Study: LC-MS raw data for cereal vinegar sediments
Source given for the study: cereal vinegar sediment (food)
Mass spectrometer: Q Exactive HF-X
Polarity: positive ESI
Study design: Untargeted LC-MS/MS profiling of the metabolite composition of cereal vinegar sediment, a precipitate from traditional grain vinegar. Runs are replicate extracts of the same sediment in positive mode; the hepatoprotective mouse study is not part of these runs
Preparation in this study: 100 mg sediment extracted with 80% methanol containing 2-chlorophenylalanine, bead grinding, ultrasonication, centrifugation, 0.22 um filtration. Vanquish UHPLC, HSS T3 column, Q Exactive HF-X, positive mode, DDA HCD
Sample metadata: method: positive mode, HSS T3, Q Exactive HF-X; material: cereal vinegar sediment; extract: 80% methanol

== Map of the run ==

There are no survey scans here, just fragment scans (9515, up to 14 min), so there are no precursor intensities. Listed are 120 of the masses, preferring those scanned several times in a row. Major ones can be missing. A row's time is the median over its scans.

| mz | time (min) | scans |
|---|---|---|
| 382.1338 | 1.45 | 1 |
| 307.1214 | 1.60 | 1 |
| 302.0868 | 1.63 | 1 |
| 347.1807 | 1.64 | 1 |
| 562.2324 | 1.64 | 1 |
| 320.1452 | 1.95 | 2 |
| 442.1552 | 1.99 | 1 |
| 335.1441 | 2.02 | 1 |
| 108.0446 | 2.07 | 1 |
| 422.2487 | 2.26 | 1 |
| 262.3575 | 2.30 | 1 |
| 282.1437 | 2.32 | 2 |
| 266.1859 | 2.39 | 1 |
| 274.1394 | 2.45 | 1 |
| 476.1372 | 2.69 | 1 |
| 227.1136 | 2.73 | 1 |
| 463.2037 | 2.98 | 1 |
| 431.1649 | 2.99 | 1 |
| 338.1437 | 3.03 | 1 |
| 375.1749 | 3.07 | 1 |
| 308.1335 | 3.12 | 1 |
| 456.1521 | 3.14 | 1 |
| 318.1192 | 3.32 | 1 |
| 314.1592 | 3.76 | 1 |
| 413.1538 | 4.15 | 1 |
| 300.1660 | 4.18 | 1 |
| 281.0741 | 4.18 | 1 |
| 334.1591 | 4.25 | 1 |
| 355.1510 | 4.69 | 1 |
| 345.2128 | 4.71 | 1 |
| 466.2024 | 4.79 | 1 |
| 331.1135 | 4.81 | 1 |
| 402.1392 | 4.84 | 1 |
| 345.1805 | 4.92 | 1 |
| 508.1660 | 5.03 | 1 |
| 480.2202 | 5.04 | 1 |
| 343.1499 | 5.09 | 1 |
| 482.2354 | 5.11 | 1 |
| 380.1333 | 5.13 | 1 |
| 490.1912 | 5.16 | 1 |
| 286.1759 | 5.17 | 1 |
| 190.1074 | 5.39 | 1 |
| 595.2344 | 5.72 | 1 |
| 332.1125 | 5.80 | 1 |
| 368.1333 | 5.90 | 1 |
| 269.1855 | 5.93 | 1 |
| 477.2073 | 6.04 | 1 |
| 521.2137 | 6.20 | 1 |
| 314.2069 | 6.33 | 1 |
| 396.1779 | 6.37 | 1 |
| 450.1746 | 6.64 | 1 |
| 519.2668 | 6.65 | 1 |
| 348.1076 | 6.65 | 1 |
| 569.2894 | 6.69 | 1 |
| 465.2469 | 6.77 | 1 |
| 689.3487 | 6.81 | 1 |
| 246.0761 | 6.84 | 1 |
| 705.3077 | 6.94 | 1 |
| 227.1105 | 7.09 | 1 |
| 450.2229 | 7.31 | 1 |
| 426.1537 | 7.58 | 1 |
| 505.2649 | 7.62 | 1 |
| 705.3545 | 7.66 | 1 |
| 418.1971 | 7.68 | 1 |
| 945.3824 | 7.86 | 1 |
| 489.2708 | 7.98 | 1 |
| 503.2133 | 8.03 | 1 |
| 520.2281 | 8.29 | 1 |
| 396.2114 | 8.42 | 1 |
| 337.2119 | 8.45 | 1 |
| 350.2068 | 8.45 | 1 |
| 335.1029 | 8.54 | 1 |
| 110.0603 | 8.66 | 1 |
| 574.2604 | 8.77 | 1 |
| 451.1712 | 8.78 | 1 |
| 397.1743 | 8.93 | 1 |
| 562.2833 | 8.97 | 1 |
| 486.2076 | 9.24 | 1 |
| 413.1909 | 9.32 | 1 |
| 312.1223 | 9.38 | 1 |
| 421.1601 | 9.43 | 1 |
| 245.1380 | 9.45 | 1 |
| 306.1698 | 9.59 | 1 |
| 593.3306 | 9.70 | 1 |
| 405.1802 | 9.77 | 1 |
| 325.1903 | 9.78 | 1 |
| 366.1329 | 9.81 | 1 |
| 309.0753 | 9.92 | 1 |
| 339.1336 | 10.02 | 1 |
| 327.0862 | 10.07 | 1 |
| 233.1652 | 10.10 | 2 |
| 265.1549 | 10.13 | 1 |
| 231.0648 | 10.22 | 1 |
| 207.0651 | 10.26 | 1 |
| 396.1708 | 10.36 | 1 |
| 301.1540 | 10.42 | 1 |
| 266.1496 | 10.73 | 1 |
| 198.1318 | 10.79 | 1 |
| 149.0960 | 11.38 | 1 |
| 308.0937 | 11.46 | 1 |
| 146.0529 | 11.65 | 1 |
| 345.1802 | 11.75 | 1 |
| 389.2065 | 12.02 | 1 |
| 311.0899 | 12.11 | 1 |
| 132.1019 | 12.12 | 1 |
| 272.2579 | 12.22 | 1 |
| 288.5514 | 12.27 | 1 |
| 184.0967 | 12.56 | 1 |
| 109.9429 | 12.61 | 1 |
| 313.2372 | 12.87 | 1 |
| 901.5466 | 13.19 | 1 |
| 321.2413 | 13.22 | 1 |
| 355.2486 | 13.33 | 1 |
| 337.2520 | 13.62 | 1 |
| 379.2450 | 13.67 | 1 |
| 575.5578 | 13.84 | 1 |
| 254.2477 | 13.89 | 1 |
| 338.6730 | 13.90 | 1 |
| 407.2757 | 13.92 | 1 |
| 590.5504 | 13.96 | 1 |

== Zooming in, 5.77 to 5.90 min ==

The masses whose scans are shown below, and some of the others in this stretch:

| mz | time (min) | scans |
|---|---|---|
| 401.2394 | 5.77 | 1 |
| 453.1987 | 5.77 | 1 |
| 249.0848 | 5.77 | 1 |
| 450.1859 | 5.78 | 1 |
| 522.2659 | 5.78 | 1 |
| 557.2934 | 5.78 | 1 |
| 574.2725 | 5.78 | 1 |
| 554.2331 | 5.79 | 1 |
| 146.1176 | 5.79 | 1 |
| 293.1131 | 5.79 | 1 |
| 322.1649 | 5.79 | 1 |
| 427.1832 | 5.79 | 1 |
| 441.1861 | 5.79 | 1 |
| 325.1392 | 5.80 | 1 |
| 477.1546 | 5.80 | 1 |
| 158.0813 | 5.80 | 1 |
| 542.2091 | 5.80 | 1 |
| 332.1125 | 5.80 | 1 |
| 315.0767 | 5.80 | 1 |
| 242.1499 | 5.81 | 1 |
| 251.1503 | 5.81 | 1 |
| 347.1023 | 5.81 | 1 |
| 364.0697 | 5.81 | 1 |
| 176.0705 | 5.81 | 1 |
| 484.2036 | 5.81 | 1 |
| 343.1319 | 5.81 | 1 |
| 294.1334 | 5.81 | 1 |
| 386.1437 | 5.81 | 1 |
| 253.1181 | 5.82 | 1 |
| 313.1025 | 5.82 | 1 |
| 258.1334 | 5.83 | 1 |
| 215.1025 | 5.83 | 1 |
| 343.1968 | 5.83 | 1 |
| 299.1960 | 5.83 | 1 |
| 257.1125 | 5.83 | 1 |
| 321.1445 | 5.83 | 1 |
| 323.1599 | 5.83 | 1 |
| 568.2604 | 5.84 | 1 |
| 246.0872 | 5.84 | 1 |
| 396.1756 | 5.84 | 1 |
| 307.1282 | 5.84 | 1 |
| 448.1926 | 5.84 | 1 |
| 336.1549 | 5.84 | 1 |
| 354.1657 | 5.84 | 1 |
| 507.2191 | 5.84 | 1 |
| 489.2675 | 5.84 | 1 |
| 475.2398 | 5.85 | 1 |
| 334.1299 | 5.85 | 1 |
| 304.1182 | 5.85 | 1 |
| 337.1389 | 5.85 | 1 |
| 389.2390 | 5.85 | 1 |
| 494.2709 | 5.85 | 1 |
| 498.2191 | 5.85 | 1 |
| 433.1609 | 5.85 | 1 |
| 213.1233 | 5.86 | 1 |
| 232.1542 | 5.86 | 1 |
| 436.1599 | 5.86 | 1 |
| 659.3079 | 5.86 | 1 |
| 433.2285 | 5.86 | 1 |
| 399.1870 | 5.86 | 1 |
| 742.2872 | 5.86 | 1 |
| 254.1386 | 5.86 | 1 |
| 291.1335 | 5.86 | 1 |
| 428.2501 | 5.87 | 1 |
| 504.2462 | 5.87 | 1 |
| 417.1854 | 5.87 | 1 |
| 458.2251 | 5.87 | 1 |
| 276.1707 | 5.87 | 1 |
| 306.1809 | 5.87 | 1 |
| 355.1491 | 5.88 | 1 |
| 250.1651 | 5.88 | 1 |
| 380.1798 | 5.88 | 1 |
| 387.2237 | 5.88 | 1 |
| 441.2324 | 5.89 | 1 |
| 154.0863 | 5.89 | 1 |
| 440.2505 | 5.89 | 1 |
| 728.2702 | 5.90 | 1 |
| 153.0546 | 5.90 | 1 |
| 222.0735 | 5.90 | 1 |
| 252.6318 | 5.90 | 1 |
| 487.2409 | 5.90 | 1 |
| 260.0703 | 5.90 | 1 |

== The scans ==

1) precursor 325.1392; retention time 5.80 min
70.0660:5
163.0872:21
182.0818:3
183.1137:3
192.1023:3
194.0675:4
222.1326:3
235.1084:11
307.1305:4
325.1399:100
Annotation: Ion formula probably C15H21N2O6+. (p = 0.72).
Peak assignments: 325.1399 C15H21N2O6+ precursor | 307.1305 C15H19N2O5+ (loss of H2O) | 235.1084 C12H15N2O3+ (loss of C3H6O3) | 194.0675 C6H12NO6+ | 192.1023 C11H14NO2+ | 183.1137 C9H15N2O2+ | 182.0818 C9H12NO3+ | 163.0872 C9H11N2O+ | 70.0660 C4H8N+

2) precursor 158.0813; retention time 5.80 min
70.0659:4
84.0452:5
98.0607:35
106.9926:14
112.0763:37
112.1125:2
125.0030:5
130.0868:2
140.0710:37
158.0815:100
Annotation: Ion C7H12NO3+, likely [M+H]+ of C7H11NO3; structure open. (p = 0.93).
Peak assignments: 158.0815 C7H12NO3+ precursor | 140.0710 C7H10NO2+ (loss of H2O) | 130.0868 C6H12NO2+ (loss of CO) | 112.0763 C6H10NO+ (loss of CH2O2) | 98.0607 C5H8NO+ (loss of C2H4O2) | 84.0452 C4H6NO+ (loss of C3H6O2) | 70.0659 C4H8N+ (loss of C3H4O3)

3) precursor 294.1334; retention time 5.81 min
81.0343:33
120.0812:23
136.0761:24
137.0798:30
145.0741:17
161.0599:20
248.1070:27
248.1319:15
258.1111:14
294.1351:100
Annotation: Ion formula probably C15H20NO5+. (p = 0.72).
Peak assignments: 294.1351 C15H20NO5+ precursor | 161.0599 C10H9O2+ | 136.0761 C8H10NO+ | 120.0812 C8H10N+ | 81.0343 C5H5O+

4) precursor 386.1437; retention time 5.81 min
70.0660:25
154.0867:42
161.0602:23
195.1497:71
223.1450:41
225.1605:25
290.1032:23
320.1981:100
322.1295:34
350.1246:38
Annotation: Mass differences fit 2 H2O to 350.1246, CH2O2 + H2O to 322.1295. Small ions: 154.0867 C8H12NO2+, 70.0660 C4H8N+. No confident formula. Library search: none.

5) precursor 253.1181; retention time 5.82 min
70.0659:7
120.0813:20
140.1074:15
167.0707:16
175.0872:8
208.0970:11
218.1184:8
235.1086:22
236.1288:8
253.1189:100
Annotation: Composition C12H17N2O4+; not identified further. Possibly formed in the source. (p = 0.99).
Peak assignments: 253.1189 C12H17N2O4+ precursor | 235.1086 C12H15N2O3+ (loss of H2O) | 208.0970 C11H14NO3+ (loss of CH3NO) | 175.0872 C10H11N2O+ (loss of C2H6O3) | 167.0707 C9H11O3+ (loss of C3H6N2O) | 140.1074 C8H14NO+ | 120.0813 C8H10N+ | 70.0659 C4H8N+

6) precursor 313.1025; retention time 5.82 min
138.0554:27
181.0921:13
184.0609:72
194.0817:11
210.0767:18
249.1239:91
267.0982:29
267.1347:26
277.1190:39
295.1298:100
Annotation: Ion C13H17N2O7+, likely [M+H]+ of C13H16N2O7; structure open.

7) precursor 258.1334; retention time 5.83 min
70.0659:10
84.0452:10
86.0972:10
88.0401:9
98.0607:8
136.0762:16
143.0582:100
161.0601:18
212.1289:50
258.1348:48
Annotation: Composition C12H20NO5+; not identified further. (p = 1.00). Likely class: Carboxylic acids and derivatives.
Peak assignments: 258.1348 C12H20NO5+ precursor | 212.1289 C11H18NO3+ (loss of CH2O2) | 161.0601 C10H9O2+ | 136.0762 C8H10NO+ | 98.0607 C5H8NO+ | 88.0401 C3H6NO2+ | 86.0972 C5H12N+ | 84.0452 C4H6NO+ | 70.0659 C4H8N+

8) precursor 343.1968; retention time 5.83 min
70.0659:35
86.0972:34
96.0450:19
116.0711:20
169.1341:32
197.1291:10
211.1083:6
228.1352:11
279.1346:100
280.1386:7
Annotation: Ion formula probably C15H27N4O5+. (p = 0.51).
Peak assignments: 279.1346 C14H19N2O4+ | 228.1352 C10H18N3O3+ | 211.1083 C10H15N2O3+ | 197.1291 C10H17N2O2+ | 169.1341 C9H17N2O+ | 116.0711 C5H10NO2+ | 96.0450 C5H6NO+ | 86.0972 C5H12N+ | 70.0659 C4H8N+

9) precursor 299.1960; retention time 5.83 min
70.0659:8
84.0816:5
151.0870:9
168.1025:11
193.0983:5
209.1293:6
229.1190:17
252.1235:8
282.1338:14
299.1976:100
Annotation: Small ions: 151.0870 C8H11N2O+, 84.0816 C5H10N+, 70.0659 C4H8N+. No confident formula. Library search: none.

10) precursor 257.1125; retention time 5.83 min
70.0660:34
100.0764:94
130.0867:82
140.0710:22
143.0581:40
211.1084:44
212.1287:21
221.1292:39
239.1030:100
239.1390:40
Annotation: Composition C11H17N2O5+; not identified further. (p = 1.00). Likely class: Carboxylic acids and derivatives. Possibly formed in the source.
Peak assignments: 239.1030 C11H15N2O4+ (loss of H2O) | 211.1084 C10H15N2O3+ (loss of CH2O2) | 140.0710 C7H10NO2+ | 130.0867 C6H12NO2+ | 100.0764 C5H10NO+ | 70.0660 C4H8N+

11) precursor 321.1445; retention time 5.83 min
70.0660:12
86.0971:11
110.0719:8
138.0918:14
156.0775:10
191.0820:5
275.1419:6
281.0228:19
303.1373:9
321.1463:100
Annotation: Ion formula probably C16H21N2O5+. (p = 0.56).
Peak assignments: 321.1463 C16H21N2O5+ precursor | 191.0820 C10H11N2O2+ | 138.0918 C8H12NO+ | 86.0971 C5H12N+ | 70.0660 C4H8N+

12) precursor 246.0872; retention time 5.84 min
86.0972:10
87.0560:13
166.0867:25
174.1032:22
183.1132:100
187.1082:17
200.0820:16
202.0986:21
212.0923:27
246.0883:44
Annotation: Mass differences fit CO2 to 202.0986, CH2O2 to 200.0820. Small ions: 174.1032 C10H12N3+, 87.0560 C3H7N2O+. No confident formula. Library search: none.

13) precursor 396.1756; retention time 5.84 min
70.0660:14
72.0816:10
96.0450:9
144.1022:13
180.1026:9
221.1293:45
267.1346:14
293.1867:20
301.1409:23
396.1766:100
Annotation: Mass differences fit C5H7NO3 to 267.1346. Formula candidates: C18H26N3O7+, score 0.57. The first would be C18H25N3O7 as [M+H]+. Under C18H26N3O7+: assigned ions: 301.1409 C13H21N2O6+, 293.1867 C16H25N2O3+, 267.1346 C13H19N2O4+, 221.1293 C12H17N2O2+, 180.1026 C10H14NO2+, 144.1022 C7H14NO2+, 96.0450 C5H6NO+, 72.0816 C4H10N+, 70.0660 C4H8N+. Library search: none.

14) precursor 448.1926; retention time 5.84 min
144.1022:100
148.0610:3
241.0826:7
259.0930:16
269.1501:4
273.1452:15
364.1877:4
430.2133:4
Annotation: Ion formula probably C18H30N3O10+. (p = 0.65).
Peak assignments: 273.1452 C12H21N2O5+ | 259.0930 C10H15N2O6+ | 241.0826 C10H13N2O5+ | 144.1022 C7H14NO2+

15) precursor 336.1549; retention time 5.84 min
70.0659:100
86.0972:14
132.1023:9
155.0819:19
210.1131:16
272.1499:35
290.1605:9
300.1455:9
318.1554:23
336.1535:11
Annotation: Tentatively Pro-Gly-Tyr, O=C(CNC(=O)C1CCCN1)NC(Cc1ccc(O)cc1)C(=O)O or a related isomer (C16H21N3O5, [M+H]+). (p = 0.52). Likely class: Polypeptides.
Peak assignments: 336.1535 C16H22N3O5+ precursor | 210.1131 C11H16NO3+ | 155.0819 C7H11N2O2+ | 132.1023 C6H14NO2+ | 86.0972 C5H12N+ | 70.0659 C4H8N+
Ranked candidates for C16H21N3O5 [M+H]+: Pro-Gly-Tyr, O=C(CNC(=O)C1CCCN1)NC(Cc1ccc(O)cc1)C(=O)O 37% | none of these 63%

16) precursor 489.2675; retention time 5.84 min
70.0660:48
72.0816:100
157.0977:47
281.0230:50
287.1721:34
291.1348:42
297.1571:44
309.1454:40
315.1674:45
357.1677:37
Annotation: Small ions: 157.0977 C7H13N2O2+, 72.0816 C4H10N+, 70.0660 C4H8N+. No confident formula. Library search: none.

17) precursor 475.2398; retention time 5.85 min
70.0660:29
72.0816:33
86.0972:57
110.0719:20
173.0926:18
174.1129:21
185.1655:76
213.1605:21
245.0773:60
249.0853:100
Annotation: Small ions: 174.1129 C8H16NO3+, 173.0926 C7H13N2O3+, 110.0719 C5H8N3+, 86.0972 C5H12N+, 72.0816 C4H10N+, 70.0660 C4H8N+. No confident formula. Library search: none.

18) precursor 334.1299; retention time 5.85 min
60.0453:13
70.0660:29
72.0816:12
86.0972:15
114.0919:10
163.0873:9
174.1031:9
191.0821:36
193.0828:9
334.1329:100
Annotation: Small ions: 174.1031 C10H12N3+, 114.0919 C6H12NO+, 86.0972 C5H12N+, 72.0816 C4H10N+, 70.0660 C4H8N+. Formula candidates: C18H16N5O2+, score 0.12. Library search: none.

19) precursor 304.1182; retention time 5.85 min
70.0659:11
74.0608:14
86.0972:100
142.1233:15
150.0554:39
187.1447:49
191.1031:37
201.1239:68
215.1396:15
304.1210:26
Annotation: Small ions: 86.0972 C5H12N+, 74.0608 C3H8NO+, 70.0659 C4H8N+. No confident formula. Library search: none.

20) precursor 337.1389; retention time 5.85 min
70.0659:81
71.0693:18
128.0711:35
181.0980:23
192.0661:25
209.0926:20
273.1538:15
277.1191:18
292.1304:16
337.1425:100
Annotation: Ion formula probably C16H21N2O6+. (p = 0.65).
Peak assignments: 337.1425 C16H21N2O6+ precursor | 277.1191 C14H17N2O4+ (loss of C2H4O2) | 209.0926 C10H13N2O3+ | 192.0661 C10H10NO3+ | 181.0980 C9H13N2O2+ | 128.0711 C6H10NO2+ | 70.0659 C4H8N+
Ranked candidates for C16H20N2O6 [M+H]+: CC(C)(C)OC(=O)N1CCCC1C(=O)Oc1ccc([N+](=O)[O-])cc1 13% | none of these 87%

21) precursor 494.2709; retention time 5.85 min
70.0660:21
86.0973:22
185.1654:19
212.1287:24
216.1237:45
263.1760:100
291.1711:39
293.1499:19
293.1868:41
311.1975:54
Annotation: Small ions: 86.0973 C5H12N+, 70.0660 C4H8N+. No confident formula. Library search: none.

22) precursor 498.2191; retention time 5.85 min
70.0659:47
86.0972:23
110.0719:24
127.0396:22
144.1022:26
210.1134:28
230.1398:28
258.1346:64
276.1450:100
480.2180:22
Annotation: Ion formula probably C20H36NO13+. (p = 0.64).
Peak assignments: 276.1450 C12H22NO6+ | 258.1346 C12H20NO5+ | 230.1398 C11H20NO4+ | 210.1134 C11H16NO3+ | 144.1022 C7H14NO2+ | 127.0396 C6H7O3+ | 86.0972 C5H12N+ | 70.0659 C4H8N+

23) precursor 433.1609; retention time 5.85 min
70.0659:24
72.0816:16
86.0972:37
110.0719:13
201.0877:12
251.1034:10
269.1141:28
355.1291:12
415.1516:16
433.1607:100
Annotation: Mass differences fit H2O to 415.1516. Small ions: 110.0719 C5H8N3+, 86.0972 C5H12N+, 72.0816 C4H10N+, 70.0659 C4H8N+. No confident formula. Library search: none.

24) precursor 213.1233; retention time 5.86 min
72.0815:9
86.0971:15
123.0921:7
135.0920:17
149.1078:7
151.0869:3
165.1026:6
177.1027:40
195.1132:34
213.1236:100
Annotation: Composition C10H17N2O3+; not identified further. (p = 1.00). Likely class: Diazines.
Peak assignments: 213.1236 C10H17N2O3+ precursor | 195.1132 C10H15N2O2+ (loss of H2O) | 177.1027 C10H13N2O+ (loss of 2 H2O) | 165.1026 C9H13N2O+ (loss of CH4O2) | 151.0869 C8H11N2O+ (loss of C2H6O2) | 149.1078 C9H13N2+ (loss of CH2O2 + H2O) | 135.0920 C8H11N2+ (loss of C2H6O3) | 123.0921 C7H11N2+ (loss of C3H6O3) | 86.0971 C5H12N+ | 72.0815 C4H10N+

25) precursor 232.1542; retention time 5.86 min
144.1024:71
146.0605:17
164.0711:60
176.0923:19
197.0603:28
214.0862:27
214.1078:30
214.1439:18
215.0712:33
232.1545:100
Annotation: Composition C11H22NO4+; not identified further.

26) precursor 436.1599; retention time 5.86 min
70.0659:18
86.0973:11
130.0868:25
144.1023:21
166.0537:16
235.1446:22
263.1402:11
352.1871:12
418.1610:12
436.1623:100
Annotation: Small ions: 144.1023 C7H14NO2+, 130.0868 C6H12NO2+, 86.0973 C5H12N+, 70.0659 C4H8N+. No confident formula. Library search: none.

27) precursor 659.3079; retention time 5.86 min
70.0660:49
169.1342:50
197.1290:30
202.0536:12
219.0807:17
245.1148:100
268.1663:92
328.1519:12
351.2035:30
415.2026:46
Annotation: Small ions: 169.1342 C9H17N2O+, 70.0660 C4H8N+. Formula candidates: C37H47N4O3S2+, score 0.29. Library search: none.

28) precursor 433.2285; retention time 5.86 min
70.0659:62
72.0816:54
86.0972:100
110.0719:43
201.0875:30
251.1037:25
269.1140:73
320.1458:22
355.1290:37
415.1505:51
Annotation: Ion formula probably C18H33N4O8+. This scan alone may not settle the call. (p = 0.77).
Peak assignments: 320.1458 C12H22N3O7+ | 269.1140 C12H17N2O5+ | 201.0875 C8H13N2O4+ | 110.0719 C5H8N3+ | 86.0972 C5H12N+ | 72.0816 C4H10N+ | 70.0659 C4H8N+
Ranked candidates for C18H32N4O8 [M+H]+: O=C(O)CN1CCCN(CC(=O)O)CCN(CC(=O)O)CCCN(CC(=O)O)CC1 28% | Asp-Leu-Val-Ser, CC(C)CC(NC(=O)C(N)CC(=O)O)C(=O)NC(C(=O)NC(CO)C(=O)O)C(C)C 3% | none of these 69%

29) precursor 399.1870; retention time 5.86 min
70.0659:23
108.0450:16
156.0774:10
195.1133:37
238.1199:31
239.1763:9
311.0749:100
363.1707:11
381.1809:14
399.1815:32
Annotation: Small ions: 156.0774 C6H10N3O2+, 108.0450 C6H6NO+, 70.0659 C4H8N+. No confident formula. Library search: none.

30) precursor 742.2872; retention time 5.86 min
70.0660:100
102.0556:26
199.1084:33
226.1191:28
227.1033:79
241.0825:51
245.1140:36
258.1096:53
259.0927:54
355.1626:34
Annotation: Small ions: 102.0556 C4H8NO2+, 70.0660 C4H8N+. Formula candidates: C29H48N3O19+, score 0.24. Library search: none.

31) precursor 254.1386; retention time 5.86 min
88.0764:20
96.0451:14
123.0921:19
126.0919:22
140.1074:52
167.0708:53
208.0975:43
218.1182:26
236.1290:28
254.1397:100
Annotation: Composition C13H20NO4+; not identified further. (p = 0.98).
Peak assignments: 254.1397 C13H20NO4+ precursor | 236.1290 C13H18NO3+ (loss of H2O) | 218.1182 C13H16NO2+ (loss of 2 H2O) | 208.0975 C11H14NO3+ (loss of C2H6O) | 167.0708 C9H11O3+ (loss of C4H9NO) | 140.1074 C8H14NO+ | 126.0919 C7H12NO+ | 96.0451 C5H6NO+ | 88.0764 C4H10NO+

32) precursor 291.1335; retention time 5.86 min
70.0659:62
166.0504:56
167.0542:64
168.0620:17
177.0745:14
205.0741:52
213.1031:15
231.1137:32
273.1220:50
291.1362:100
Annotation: Ion formula probably C15H19N2O4+. This scan alone may not settle the call. (p = 0.90).
Peak assignments: 291.1362 C15H19N2O4+ precursor | 231.1137 C13H15N2O2+ (loss of C2H4O2) | 213.1031 C13H13N2O+ (loss of C2H6O3) | 205.0741 C11H11NO3+• | 166.0504 C8H8NO3+ | 70.0659 C4H8N+

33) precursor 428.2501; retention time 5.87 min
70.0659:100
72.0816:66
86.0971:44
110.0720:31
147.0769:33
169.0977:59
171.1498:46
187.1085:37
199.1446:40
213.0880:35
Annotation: Ion C19H34N5O6+, likely [M+H]+ of C19H33N5O6; structure open. (p = 0.82).
Peak assignments: 213.0880 C9H13N2O4+ | 199.1446 C10H19N2O2+ | 187.1085 C8H15N2O3+ | 171.1498 C9H19N2O+ | 169.0977 C8H13N2O2+ | 147.0769 C5H11N2O3+ | 110.0720 C5H8N3+ | 86.0971 C5H12N+ | 72.0816 C4H10N+ | 70.0659 C4H8N+

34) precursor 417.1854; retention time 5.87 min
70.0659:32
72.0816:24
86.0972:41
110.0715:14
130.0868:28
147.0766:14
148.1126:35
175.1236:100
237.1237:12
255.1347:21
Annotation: Mass differences fit C6H10O5 to 255.1347, C6H12O6 to 237.1237. Small ions: 148.1126 C10H14N+, 147.0766 C5H11N2O3+, 130.0868 C6H12NO2+, 110.0715 C5H8N3+, 86.0972 C5H12N+, 72.0816 C4H10N+, 70.0659 C4H8N+. Formula candidates: C18H29N2O9+, score 0.11. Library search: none.

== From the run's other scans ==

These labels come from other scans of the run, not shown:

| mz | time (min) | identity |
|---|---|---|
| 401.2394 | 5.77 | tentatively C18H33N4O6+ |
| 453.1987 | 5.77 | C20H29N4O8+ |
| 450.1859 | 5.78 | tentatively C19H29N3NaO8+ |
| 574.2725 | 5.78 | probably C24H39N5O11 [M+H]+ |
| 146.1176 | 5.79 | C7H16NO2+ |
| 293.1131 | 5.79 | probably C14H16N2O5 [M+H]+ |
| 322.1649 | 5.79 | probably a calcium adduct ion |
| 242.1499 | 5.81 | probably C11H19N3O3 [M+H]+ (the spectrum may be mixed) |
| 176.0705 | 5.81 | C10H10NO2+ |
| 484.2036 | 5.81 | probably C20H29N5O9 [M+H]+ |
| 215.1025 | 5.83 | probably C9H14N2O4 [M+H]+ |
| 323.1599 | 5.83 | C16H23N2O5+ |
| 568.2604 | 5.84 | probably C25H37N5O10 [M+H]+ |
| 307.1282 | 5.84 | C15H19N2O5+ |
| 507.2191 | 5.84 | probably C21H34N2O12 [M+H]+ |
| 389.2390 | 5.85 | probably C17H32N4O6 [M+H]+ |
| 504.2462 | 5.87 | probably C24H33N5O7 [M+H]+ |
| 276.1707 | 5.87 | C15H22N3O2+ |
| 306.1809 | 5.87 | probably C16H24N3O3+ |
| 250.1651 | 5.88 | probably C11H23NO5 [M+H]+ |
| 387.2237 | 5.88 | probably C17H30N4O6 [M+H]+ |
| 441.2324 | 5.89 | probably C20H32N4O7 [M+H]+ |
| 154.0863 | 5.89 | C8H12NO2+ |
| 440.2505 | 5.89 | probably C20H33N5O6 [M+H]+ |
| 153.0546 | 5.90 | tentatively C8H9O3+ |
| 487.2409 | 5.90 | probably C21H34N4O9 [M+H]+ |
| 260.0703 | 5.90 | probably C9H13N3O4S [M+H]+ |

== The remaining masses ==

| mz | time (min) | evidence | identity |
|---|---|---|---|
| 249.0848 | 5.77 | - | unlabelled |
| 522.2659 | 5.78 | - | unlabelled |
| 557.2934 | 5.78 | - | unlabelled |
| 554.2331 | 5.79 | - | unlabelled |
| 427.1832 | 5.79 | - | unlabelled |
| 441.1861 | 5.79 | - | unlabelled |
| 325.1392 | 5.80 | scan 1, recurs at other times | tentatively C15H21N2O6+ (perhaps background, or a peak's tail) |
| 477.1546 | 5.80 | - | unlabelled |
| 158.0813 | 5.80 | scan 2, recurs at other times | probably C7H11NO3 [M+H]+ (perhaps background, or a peak's tail) |
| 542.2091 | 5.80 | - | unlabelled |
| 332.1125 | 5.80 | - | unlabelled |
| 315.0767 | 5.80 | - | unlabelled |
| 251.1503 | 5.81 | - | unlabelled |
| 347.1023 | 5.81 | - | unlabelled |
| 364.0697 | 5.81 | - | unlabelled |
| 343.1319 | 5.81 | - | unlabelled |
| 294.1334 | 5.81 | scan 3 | tentatively C15H20NO5+ |
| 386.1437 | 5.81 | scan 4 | unlabelled |
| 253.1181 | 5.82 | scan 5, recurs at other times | C12H17N2O4+ (perhaps background, or a peak's tail) |
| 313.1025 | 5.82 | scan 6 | probably C13H16N2O7 [M+H]+ |
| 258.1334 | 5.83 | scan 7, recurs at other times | C12H20NO5+ (perhaps background, or a peak's tail) |
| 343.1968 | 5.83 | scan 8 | tentatively C15H27N4O5+ |
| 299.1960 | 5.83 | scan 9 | unlabelled |
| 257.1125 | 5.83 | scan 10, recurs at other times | C11H17N2O5+ (perhaps background, or a peak's tail) |
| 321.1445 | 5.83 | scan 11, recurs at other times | tentatively C16H21N2O5+ (perhaps background, or a peak's tail) |
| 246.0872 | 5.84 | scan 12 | unlabelled |
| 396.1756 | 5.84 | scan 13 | unlabelled |
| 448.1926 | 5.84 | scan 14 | tentatively C18H30N3O10+ |
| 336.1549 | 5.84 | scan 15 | tentatively Pro-Gly-Tyr or an isomer, C16H21N3O5 [M+H]+ |
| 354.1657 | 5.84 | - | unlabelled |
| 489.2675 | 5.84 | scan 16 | unlabelled |
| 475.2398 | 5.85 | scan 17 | unlabelled |
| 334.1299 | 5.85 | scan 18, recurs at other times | unlabelled (perhaps background, or a peak's tail) |
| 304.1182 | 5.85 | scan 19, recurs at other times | unlabelled (perhaps background, or a peak's tail) |
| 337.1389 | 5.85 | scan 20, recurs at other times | tentatively C16H21N2O6+ (perhaps background, or a peak's tail) |
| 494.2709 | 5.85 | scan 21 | unlabelled |
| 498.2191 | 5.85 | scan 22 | tentatively C20H36NO13+ |
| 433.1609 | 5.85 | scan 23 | unlabelled |
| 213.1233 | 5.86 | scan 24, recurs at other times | C10H17N2O3+ (perhaps background, or a peak's tail) |
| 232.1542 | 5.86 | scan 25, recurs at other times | probably C11H22NO4+ (perhaps background, or a peak's tail) |
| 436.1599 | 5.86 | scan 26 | unlabelled |
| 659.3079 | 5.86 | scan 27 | unlabelled |
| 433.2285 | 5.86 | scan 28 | tentatively C18H33N4O8+ |
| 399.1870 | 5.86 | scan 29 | unlabelled |
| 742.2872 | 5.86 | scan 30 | unlabelled |
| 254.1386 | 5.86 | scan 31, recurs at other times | C13H20NO4+ (perhaps background, or a peak's tail) |
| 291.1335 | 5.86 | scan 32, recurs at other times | tentatively C15H19N2O4+ (perhaps background, or a peak's tail) |
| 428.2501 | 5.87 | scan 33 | probably C19H33N5O6 [M+H]+ |
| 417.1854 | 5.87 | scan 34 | unlabelled |
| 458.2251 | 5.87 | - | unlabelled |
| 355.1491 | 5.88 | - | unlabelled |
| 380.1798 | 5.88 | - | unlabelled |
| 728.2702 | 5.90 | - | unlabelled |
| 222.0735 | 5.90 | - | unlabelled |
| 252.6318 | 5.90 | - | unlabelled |